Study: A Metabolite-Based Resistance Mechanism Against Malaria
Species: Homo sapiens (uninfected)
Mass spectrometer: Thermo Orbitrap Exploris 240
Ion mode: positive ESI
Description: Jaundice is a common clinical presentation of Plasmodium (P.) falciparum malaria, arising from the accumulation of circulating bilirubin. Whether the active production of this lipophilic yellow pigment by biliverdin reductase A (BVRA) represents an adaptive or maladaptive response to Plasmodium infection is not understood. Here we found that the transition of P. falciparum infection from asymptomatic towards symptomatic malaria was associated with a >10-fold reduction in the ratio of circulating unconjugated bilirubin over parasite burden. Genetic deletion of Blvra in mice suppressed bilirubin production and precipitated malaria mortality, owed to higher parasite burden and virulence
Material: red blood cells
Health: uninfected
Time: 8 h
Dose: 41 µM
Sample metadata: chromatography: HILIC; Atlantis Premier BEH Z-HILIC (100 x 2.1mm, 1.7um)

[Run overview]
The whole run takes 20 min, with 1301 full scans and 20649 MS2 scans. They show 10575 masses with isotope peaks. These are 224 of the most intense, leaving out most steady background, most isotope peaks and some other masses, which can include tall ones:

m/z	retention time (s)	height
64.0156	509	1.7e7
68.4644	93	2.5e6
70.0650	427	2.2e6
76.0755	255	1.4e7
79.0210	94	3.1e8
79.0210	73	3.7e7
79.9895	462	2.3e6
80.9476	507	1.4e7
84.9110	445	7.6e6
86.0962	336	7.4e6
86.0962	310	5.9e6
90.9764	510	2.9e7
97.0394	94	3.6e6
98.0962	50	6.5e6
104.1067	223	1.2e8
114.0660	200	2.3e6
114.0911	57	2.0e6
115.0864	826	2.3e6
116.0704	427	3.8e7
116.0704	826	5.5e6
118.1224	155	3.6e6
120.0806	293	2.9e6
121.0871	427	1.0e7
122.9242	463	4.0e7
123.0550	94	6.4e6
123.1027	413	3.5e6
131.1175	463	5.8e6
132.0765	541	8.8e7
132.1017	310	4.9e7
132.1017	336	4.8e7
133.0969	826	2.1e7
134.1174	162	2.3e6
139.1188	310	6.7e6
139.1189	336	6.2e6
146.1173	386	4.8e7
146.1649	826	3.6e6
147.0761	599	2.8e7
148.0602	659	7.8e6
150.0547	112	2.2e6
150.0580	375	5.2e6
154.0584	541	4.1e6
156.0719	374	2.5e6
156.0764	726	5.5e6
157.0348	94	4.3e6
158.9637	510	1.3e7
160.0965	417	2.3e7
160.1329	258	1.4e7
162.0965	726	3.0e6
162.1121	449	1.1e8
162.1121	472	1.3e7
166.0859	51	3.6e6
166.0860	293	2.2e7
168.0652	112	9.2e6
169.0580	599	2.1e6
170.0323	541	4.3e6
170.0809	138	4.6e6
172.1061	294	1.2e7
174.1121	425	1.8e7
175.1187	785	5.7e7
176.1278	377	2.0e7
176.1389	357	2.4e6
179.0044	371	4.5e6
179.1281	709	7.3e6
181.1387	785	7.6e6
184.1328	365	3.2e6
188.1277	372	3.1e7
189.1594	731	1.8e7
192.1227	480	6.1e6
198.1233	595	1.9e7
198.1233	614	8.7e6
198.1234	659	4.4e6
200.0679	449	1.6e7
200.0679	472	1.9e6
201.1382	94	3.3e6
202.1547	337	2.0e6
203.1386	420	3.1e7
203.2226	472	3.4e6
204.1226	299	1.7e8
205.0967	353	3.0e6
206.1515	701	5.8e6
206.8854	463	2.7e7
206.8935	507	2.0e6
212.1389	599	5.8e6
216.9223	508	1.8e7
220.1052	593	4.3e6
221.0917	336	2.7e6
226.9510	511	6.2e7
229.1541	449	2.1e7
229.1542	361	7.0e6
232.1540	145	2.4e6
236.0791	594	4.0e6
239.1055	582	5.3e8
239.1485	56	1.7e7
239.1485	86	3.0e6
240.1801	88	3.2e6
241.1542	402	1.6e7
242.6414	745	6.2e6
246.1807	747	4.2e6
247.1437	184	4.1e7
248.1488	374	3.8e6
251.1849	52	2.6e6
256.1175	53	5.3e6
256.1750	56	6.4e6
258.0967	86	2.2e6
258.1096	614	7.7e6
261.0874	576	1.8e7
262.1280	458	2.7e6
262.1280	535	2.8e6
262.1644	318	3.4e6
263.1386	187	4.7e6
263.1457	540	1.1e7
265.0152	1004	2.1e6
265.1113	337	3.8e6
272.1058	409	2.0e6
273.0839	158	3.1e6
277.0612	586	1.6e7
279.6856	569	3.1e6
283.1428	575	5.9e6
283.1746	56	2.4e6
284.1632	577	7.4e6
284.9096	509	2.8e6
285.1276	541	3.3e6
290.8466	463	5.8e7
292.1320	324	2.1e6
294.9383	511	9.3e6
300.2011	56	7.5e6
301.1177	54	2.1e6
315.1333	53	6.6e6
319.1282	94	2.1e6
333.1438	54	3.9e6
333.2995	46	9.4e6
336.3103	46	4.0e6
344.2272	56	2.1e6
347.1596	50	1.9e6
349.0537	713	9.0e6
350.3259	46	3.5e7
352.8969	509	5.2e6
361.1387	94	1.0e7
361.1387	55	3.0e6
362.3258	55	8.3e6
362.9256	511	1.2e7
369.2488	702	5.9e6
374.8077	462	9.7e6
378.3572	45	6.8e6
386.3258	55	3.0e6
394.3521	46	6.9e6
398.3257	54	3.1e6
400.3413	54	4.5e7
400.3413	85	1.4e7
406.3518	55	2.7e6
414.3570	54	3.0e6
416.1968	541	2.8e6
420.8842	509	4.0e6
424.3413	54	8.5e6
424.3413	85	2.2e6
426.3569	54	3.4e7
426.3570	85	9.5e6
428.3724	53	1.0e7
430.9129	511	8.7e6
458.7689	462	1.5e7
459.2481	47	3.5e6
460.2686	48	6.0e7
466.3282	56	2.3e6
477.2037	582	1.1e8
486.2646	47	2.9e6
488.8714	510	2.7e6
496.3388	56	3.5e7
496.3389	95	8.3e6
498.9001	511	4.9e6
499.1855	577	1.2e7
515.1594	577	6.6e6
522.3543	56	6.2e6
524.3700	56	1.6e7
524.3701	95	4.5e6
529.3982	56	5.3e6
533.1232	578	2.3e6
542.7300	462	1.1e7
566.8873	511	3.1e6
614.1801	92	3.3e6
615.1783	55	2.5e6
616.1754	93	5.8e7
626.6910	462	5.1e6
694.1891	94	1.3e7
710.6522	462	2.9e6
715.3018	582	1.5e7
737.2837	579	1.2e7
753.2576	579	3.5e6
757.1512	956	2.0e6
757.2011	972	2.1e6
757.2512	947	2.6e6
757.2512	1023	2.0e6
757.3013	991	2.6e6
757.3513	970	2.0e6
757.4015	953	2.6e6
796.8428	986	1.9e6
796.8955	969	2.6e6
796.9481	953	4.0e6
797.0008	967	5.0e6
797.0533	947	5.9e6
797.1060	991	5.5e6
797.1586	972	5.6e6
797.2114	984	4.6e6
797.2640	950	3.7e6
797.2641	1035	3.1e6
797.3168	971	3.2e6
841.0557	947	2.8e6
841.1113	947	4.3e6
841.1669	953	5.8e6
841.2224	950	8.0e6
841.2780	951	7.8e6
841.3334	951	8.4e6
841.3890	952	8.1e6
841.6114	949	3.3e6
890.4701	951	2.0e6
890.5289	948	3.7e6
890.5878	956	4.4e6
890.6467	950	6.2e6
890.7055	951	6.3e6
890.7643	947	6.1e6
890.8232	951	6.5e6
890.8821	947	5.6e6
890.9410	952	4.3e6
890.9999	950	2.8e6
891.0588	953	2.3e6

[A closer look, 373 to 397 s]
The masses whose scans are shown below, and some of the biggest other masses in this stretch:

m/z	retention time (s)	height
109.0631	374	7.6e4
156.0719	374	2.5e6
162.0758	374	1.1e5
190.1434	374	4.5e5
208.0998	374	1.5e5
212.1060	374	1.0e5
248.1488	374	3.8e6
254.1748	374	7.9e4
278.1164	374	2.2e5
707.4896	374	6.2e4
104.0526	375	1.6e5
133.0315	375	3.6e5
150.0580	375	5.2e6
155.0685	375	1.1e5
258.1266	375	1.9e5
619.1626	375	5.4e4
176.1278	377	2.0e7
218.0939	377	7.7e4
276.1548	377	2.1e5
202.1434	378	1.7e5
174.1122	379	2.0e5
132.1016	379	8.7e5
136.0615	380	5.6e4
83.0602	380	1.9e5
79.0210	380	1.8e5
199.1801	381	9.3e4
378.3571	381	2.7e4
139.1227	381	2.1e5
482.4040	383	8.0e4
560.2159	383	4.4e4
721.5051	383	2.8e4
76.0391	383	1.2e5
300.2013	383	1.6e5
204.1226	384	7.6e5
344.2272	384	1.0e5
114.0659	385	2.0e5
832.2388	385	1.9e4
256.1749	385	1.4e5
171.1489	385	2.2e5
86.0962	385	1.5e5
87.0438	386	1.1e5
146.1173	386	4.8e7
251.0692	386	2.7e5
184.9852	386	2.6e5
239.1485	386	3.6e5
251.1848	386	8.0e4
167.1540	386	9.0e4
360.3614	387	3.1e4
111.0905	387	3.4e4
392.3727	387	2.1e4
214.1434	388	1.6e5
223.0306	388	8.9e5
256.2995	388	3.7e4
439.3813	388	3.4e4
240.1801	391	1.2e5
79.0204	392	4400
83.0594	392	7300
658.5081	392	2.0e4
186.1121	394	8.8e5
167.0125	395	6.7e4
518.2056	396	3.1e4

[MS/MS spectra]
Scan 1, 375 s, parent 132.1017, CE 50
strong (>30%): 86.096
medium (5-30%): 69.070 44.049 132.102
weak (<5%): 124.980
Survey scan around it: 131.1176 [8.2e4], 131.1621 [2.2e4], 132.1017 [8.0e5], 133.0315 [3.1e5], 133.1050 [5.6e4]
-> [M+H]+ of C6H13NO2; probably Leucine, CC(C)CC(N)C(=O)O or a near isomer. Likely class: Carboxylic acids and derivatives.
Peak formulas, by exact mass:
  44.049 C2H6N+ loss of C4H8O2
  69.070 C5H9+ loss of CH5NO2
  86.096 C5H12N+ loss of CH2O2
  132.102 precursor

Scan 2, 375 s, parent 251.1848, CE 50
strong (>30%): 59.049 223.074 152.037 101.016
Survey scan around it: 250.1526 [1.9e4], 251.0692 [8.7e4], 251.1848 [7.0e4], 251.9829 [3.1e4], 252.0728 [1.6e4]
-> Tentative composition C12H27O5+. A better scan would help confirm this. The spectrum may be mixed.

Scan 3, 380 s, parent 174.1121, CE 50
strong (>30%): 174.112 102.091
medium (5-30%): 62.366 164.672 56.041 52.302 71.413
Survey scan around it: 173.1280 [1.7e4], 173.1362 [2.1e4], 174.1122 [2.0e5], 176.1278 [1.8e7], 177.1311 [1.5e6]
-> Ion formula C8H16NO3+; adduct and structure open. A better scan would help confirm this.
Peak formulas, by exact mass:
  102.091 C5H12NO+ loss of C3H4O2
  174.112 precursor

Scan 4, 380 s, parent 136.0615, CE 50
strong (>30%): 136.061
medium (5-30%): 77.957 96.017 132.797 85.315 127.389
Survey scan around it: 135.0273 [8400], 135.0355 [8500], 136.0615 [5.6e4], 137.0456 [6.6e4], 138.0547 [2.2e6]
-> Ion formula C5H6N5+; adduct and structure open. A better scan would help confirm this.

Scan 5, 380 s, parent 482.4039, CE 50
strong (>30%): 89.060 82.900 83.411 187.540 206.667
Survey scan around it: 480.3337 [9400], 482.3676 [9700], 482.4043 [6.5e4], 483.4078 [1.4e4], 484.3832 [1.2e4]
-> Tentative composition C25H56NO7+. A better scan would help confirm this. Some main peaks are unassigned, so the spectrum may be mixed.

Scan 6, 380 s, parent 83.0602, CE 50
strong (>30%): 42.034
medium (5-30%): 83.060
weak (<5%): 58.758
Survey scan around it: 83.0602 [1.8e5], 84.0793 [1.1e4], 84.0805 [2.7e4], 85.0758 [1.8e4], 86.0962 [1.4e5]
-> Ion formula C4H7N2+; adduct and structure open. A better scan would help confirm this.
Peak formulas, by exact mass:
  42.034 C2H4N+ loss of C2H3N
  83.060 precursor

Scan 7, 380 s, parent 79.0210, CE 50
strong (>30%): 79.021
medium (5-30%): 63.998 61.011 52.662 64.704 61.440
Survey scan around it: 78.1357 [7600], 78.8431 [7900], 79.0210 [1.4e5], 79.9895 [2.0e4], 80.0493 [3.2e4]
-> Dimethyl sulfoxide, C[S+](C)[O-]; C2H6OS, [M+H]+. No standard was run.
Structure candidates for C2H6OS [M+H]+, most likely first:
  90% Dimethyl sulfoxide, C[S+](C)[O-]
  10% something else
Peak formulas, by exact mass:
  61.011 C2H5S+ loss of H2O
  79.021 precursor

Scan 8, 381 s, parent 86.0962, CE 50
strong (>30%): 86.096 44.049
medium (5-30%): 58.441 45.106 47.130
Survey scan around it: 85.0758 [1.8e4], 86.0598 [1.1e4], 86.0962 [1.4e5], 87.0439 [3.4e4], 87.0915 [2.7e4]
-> Ion formula C5H12N+; adduct and structure open. A better scan would help confirm this.

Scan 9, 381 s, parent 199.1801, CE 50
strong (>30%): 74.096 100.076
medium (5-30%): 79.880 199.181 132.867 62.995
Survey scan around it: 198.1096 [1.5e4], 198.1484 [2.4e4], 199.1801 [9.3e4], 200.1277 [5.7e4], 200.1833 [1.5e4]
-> C11H23N2O+; most likely C11H22N2O as [M+H]+. No structure assigned. Likely class: Organic carbonic acids and derivatives.
Structure candidates for C11H22N2O [M+H]+, most likely first:
  37% 3-cyclohexyl-1,1-diethylurea, CCN(CC)C(=O)NC1CCCCC1
  63% something else
Peak formulas, by exact mass:
  74.096 C4H12N+
  100.076 C5H10NO+ loss of C6H13N
  199.181 precursor

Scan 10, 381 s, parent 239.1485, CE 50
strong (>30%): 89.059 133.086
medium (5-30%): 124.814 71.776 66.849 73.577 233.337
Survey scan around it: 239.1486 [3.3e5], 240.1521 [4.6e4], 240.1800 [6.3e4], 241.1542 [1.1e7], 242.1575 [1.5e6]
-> C10H23O6+; most likely C10H22O6 as [M+H]+. No structure assigned. A better scan would help confirm this.
Structure candidates for C10H22O6 [M+H]+, most likely first:
  47% pentaethylene glycol, OCCOCCOCCOCCOCCO
  53% something else
Peak formulas, by exact mass:
  89.059 C4H9O2+
  133.086 C6H13O3+

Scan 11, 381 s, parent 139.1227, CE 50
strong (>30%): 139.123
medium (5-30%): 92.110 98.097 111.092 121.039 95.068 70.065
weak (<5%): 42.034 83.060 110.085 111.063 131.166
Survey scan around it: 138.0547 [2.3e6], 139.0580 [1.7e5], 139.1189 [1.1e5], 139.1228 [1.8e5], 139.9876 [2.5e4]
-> Ion formula C8H15N2+; adduct and structure open. The spectrum may be mixed.

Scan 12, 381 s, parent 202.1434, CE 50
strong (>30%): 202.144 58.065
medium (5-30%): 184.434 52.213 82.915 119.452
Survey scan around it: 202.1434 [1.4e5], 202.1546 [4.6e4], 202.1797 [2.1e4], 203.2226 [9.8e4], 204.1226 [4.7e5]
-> C10H20NO3+; most likely C10H19NO3 as [M+H]+. No structure assigned. A better scan would help confirm this.
Peak formulas, by exact mass:
  58.065 C3H8N+
  202.144 precursor

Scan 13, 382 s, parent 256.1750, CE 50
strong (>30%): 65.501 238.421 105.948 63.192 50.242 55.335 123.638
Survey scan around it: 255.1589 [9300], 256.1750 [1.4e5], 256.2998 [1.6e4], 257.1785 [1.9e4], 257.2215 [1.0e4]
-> Tentative composition C10H26NO6+. This ion alone may not settle the call. Some main peaks are unassigned, so the spectrum may be mixed.

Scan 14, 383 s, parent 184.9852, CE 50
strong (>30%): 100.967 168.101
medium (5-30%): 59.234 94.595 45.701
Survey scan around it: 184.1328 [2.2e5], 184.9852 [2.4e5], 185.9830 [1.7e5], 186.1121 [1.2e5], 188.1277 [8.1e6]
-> Reads as inorganic or metal-containing ion. A better scan would help confirm this.

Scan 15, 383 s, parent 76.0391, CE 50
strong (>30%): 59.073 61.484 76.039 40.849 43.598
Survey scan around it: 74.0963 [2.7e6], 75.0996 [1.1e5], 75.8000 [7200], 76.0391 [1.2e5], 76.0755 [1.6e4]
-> Ion formula C2H6NO2+; adduct and structure open. A better scan would help confirm this. Some main peaks are unassigned, so the spectrum may be mixed.

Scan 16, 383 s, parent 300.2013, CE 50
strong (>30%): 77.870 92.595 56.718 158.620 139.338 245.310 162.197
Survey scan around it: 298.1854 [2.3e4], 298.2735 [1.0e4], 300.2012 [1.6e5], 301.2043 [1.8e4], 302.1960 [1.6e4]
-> Ion formula C12H30NO7+; adduct and structure open. A better scan would help confirm this. Some main peaks are unassigned, so the spectrum may be mixed.

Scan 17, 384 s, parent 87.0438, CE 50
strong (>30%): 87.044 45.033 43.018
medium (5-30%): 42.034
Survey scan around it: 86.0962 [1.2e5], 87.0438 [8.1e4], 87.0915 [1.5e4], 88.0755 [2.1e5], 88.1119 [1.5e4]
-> Ion formula C4H7O2+; adduct and structure open.
Structure candidates for C4H8O3 [M+H-H2O]+, most likely first:
  22% 3-hydroxybutyric acid, CC(O)CC(=O)O
  78% something else
Peak formulas, by exact mass:
  43.018 C2H3O+ loss of C2H4O
  45.033 C2H5O+ loss of C2H2O
  87.044 precursor

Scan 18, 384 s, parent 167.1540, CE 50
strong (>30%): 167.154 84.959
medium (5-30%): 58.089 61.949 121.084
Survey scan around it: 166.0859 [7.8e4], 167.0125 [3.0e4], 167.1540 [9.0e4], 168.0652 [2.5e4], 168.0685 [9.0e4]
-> Tentative composition C10H19N2+. Some main peaks are unassigned, so the spectrum may be mixed.

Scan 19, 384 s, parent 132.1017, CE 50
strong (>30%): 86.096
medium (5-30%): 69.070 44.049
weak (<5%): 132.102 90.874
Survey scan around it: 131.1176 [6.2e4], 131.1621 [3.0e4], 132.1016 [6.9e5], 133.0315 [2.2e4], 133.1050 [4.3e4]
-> [M+H]+ of C6H13NO2; probably Leucine, CC(C)CC(N)C(=O)O or a near isomer. Likely class: Carboxylic acids and derivatives.
Peak formulas, by exact mass:
  44.049 C2H6N+ loss of C4H8O2
  69.070 C5H9+ loss of CH5NO2
  86.096 C5H12N+ loss of CH2O2
  132.102 precursor

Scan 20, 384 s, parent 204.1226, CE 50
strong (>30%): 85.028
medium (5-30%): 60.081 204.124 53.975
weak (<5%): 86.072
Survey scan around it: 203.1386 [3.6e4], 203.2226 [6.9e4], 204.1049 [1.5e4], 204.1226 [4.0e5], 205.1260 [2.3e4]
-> Tentatively Acetylcarnitine, CC(=O)OC(CC(=O)O)C[N+](C)(C)C (C9H18NO4, [M]+).
Structure candidates for C9H18NO4 [M]+, most likely first:
  60% Acetylcarnitine, CC(=O)OC(CC(=O)O)C[N+](C)(C)C
  40% something else
Peak formulas, by exact mass:
  60.081 C3H10N+
  85.028 C4H5O2+
  204.124 precursor

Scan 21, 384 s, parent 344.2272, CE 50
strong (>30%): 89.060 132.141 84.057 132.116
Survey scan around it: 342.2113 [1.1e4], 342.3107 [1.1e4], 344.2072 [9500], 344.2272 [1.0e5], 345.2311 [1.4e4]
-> Tentatively heptaethylene glycol, OCCOCCOCCOCCOCCOCCOCCO (C14H30O8, [M+NH4]+).
Structure candidates for C14H30O8 [M+NH4]+, most likely first:
  63% heptaethylene glycol, OCCOCCOCCOCCOCCOCCOCCO
  37% something else
Peak formulas, by exact mass:
  89.060 C4H9O2+

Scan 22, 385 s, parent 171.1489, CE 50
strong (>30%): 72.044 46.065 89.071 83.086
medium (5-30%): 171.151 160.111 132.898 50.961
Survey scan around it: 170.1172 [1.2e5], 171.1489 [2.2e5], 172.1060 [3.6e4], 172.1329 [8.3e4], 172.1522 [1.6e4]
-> [M+H]+ of C9H18N2O, probably 3-Cyclohexyl-1,1-dimethylurea, CN(C)C(=O)NC1CCCCC1. Likely class: Organic carbonic acids and derivatives.
Structure candidates for C9H18N2O [M+H]+, most likely first:
  89% 3-Cyclohexyl-1,1-dimethylurea, CN(C)C(=O)NC1CCCCC1
  11% something else
Peak formulas, by exact mass:
  46.065 C2H8N+
  72.044 C3H6NO+ loss of C6H13N
  83.086 C6H11+ loss of C3H8N2O
  89.071 C3H9N2O+ loss of C6H10
  171.151 precursor

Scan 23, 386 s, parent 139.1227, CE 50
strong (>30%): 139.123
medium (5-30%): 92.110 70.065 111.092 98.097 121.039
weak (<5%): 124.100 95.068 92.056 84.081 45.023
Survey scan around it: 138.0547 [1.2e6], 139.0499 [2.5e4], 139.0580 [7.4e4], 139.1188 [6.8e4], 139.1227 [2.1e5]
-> Ion formula C8H15N2+; adduct and structure open.

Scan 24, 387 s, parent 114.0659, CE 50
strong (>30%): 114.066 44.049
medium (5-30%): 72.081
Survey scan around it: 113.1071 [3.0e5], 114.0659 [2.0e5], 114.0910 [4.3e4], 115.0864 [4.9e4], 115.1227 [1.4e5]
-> C4H8N3O+; most likely C4H7N3O as [M+H]+. No structure assigned. A better scan would help confirm this.
Structure candidates for C4H7N3O [M+H]+, most likely first:
  33% Creatinine, CN1CC(=O)NC1=N
  67% something else
Peak formulas, by exact mass:
  44.049 C2H6N+ loss of C2H2N2O
  114.066 precursor

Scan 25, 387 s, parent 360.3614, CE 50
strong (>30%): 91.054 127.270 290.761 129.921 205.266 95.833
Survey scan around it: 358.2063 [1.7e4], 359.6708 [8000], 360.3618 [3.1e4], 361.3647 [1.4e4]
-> Tentative composition C25H46N+. Some main peaks are unassigned, so the spectrum may be mixed.

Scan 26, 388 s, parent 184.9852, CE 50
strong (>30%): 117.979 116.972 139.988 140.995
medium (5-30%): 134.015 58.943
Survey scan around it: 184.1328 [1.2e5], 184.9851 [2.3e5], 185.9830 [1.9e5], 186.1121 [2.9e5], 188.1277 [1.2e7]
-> Reads as inorganic or metal-containing ion.

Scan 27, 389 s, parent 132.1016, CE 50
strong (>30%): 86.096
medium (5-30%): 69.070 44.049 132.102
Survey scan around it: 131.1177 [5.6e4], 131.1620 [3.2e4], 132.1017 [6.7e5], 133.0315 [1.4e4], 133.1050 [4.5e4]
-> [M+H]+ of C6H13NO2; probably Leucine, CC(C)CC(N)C(=O)O or a near isomer.
Peak formulas, by exact mass:
  44.049 C2H6N+ loss of C4H8O2
  69.070 C5H9+ loss of CH5NO2
  86.096 C5H12N+ loss of CH2O2
  132.102 precursor

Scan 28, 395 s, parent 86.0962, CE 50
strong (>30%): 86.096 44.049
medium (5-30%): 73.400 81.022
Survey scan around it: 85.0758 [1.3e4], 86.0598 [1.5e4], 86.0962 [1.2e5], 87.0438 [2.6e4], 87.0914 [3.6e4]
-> C5H12N+; most likely C5H11N as [M+H]+. No structure assigned. A better scan would help confirm this.
Structure candidates for C5H11N [M+H]+, most likely first:
  12% Piperidine, C1CCNCC1
  3% 1-propylaziridine, CCCN1CC1
  85% something else
Peak formulas, by exact mass:
  44.049 C2H6N+ loss of C3H6
  86.096 precursor

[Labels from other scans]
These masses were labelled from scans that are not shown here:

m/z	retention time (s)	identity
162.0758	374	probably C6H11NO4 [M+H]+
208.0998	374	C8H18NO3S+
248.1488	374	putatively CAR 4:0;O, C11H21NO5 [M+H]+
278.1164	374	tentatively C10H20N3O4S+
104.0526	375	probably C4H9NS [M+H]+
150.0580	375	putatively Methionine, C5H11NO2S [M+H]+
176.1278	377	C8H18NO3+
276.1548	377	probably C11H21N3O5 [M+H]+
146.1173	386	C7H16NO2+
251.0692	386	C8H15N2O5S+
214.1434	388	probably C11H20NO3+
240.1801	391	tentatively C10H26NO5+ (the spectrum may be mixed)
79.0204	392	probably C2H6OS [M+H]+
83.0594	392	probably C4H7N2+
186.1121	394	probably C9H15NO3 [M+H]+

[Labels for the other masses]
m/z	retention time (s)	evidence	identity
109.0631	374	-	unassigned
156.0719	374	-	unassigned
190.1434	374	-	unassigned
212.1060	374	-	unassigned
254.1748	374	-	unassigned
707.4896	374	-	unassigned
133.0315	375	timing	probably [M+H-NH3]+ of the molecule that gives 150.0580 (putatively Methionine)
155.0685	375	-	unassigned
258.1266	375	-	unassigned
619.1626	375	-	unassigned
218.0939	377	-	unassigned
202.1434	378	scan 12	probably C10H19NO3 [M+H]+
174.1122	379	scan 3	probably C8H16NO3+
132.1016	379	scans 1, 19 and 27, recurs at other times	likely Leucine or an isomer, C6H13NO2 [M+H]+ (perhaps background, or a peak's tail)
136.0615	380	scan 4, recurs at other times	probably C5H6N5+ (perhaps background, or a peak's tail)
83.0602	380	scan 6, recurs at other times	probably C4H7N2+ (perhaps background, or a peak's tail)
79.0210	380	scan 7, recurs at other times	Dimethyl sulfoxide, C2H6OS [M+H]+, usually a lab contaminant (perhaps background, or a peak's tail)
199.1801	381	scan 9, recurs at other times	probably C11H22N2O [M+H]+ (perhaps background, or a peak's tail)
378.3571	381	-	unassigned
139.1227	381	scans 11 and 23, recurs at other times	probably C8H15N2+ (the spectrum may be mixed) (perhaps background, or a peak's tail)
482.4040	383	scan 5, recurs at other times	tentatively C25H56NO7+ (the spectrum may be mixed) (perhaps background, or a peak's tail)
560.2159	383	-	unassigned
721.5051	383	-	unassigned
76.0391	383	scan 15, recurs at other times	probably C2H6NO2+ (the spectrum may be mixed) (perhaps background, or a peak's tail)
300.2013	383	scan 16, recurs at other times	probably C12H30NO7+ (the spectrum may be mixed) (perhaps background, or a peak's tail)
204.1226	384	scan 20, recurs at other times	tentatively Acetylcarnitine, C9H18NO4 [M]+ (perhaps background, or a peak's tail)
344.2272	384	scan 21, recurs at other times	tentatively heptaethylene glycol, C14H30O8 [M+NH4]+, usually a lab contaminant (perhaps background, or a peak's tail)
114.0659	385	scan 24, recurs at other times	probably C4H7N3O [M+H]+ (perhaps background, or a peak's tail)
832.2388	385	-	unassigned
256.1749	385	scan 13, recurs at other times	tentatively C10H26NO6+ (the spectrum may be mixed) (perhaps background, or a peak's tail)
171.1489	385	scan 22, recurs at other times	likely 3-Cyclohexyl-1,1-dimethylurea, C9H18N2O [M+H]+ (perhaps background, or a peak's tail)
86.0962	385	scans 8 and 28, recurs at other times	probably C5H11N [M+H]+ (perhaps background, or a peak's tail)
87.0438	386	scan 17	C4H7O2+
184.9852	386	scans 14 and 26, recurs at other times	probably an inorganic or metal-containing ion (perhaps background, or a peak's tail)
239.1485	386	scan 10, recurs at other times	probably C10H22O6 [M+H]+ (perhaps background, or a peak's tail)
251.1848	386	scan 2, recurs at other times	tentatively C12H27O5+ (the spectrum may be mixed) (perhaps background, or a peak's tail)
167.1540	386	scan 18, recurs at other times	tentatively C10H19N2+ (the spectrum may be mixed) (perhaps background, or a peak's tail)
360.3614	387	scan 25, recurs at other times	tentatively C25H46N+ (the spectrum may be mixed) (perhaps background, or a peak's tail)
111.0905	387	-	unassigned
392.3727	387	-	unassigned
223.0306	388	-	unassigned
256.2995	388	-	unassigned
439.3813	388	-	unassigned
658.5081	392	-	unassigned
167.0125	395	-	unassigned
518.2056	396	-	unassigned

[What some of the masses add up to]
- At 375 s, 2 masses probably come from one molecule, putatively Methionine (C5H11NO2S): 150.0580 [M+H]+ and 133.0315 [M+H-NH3]+.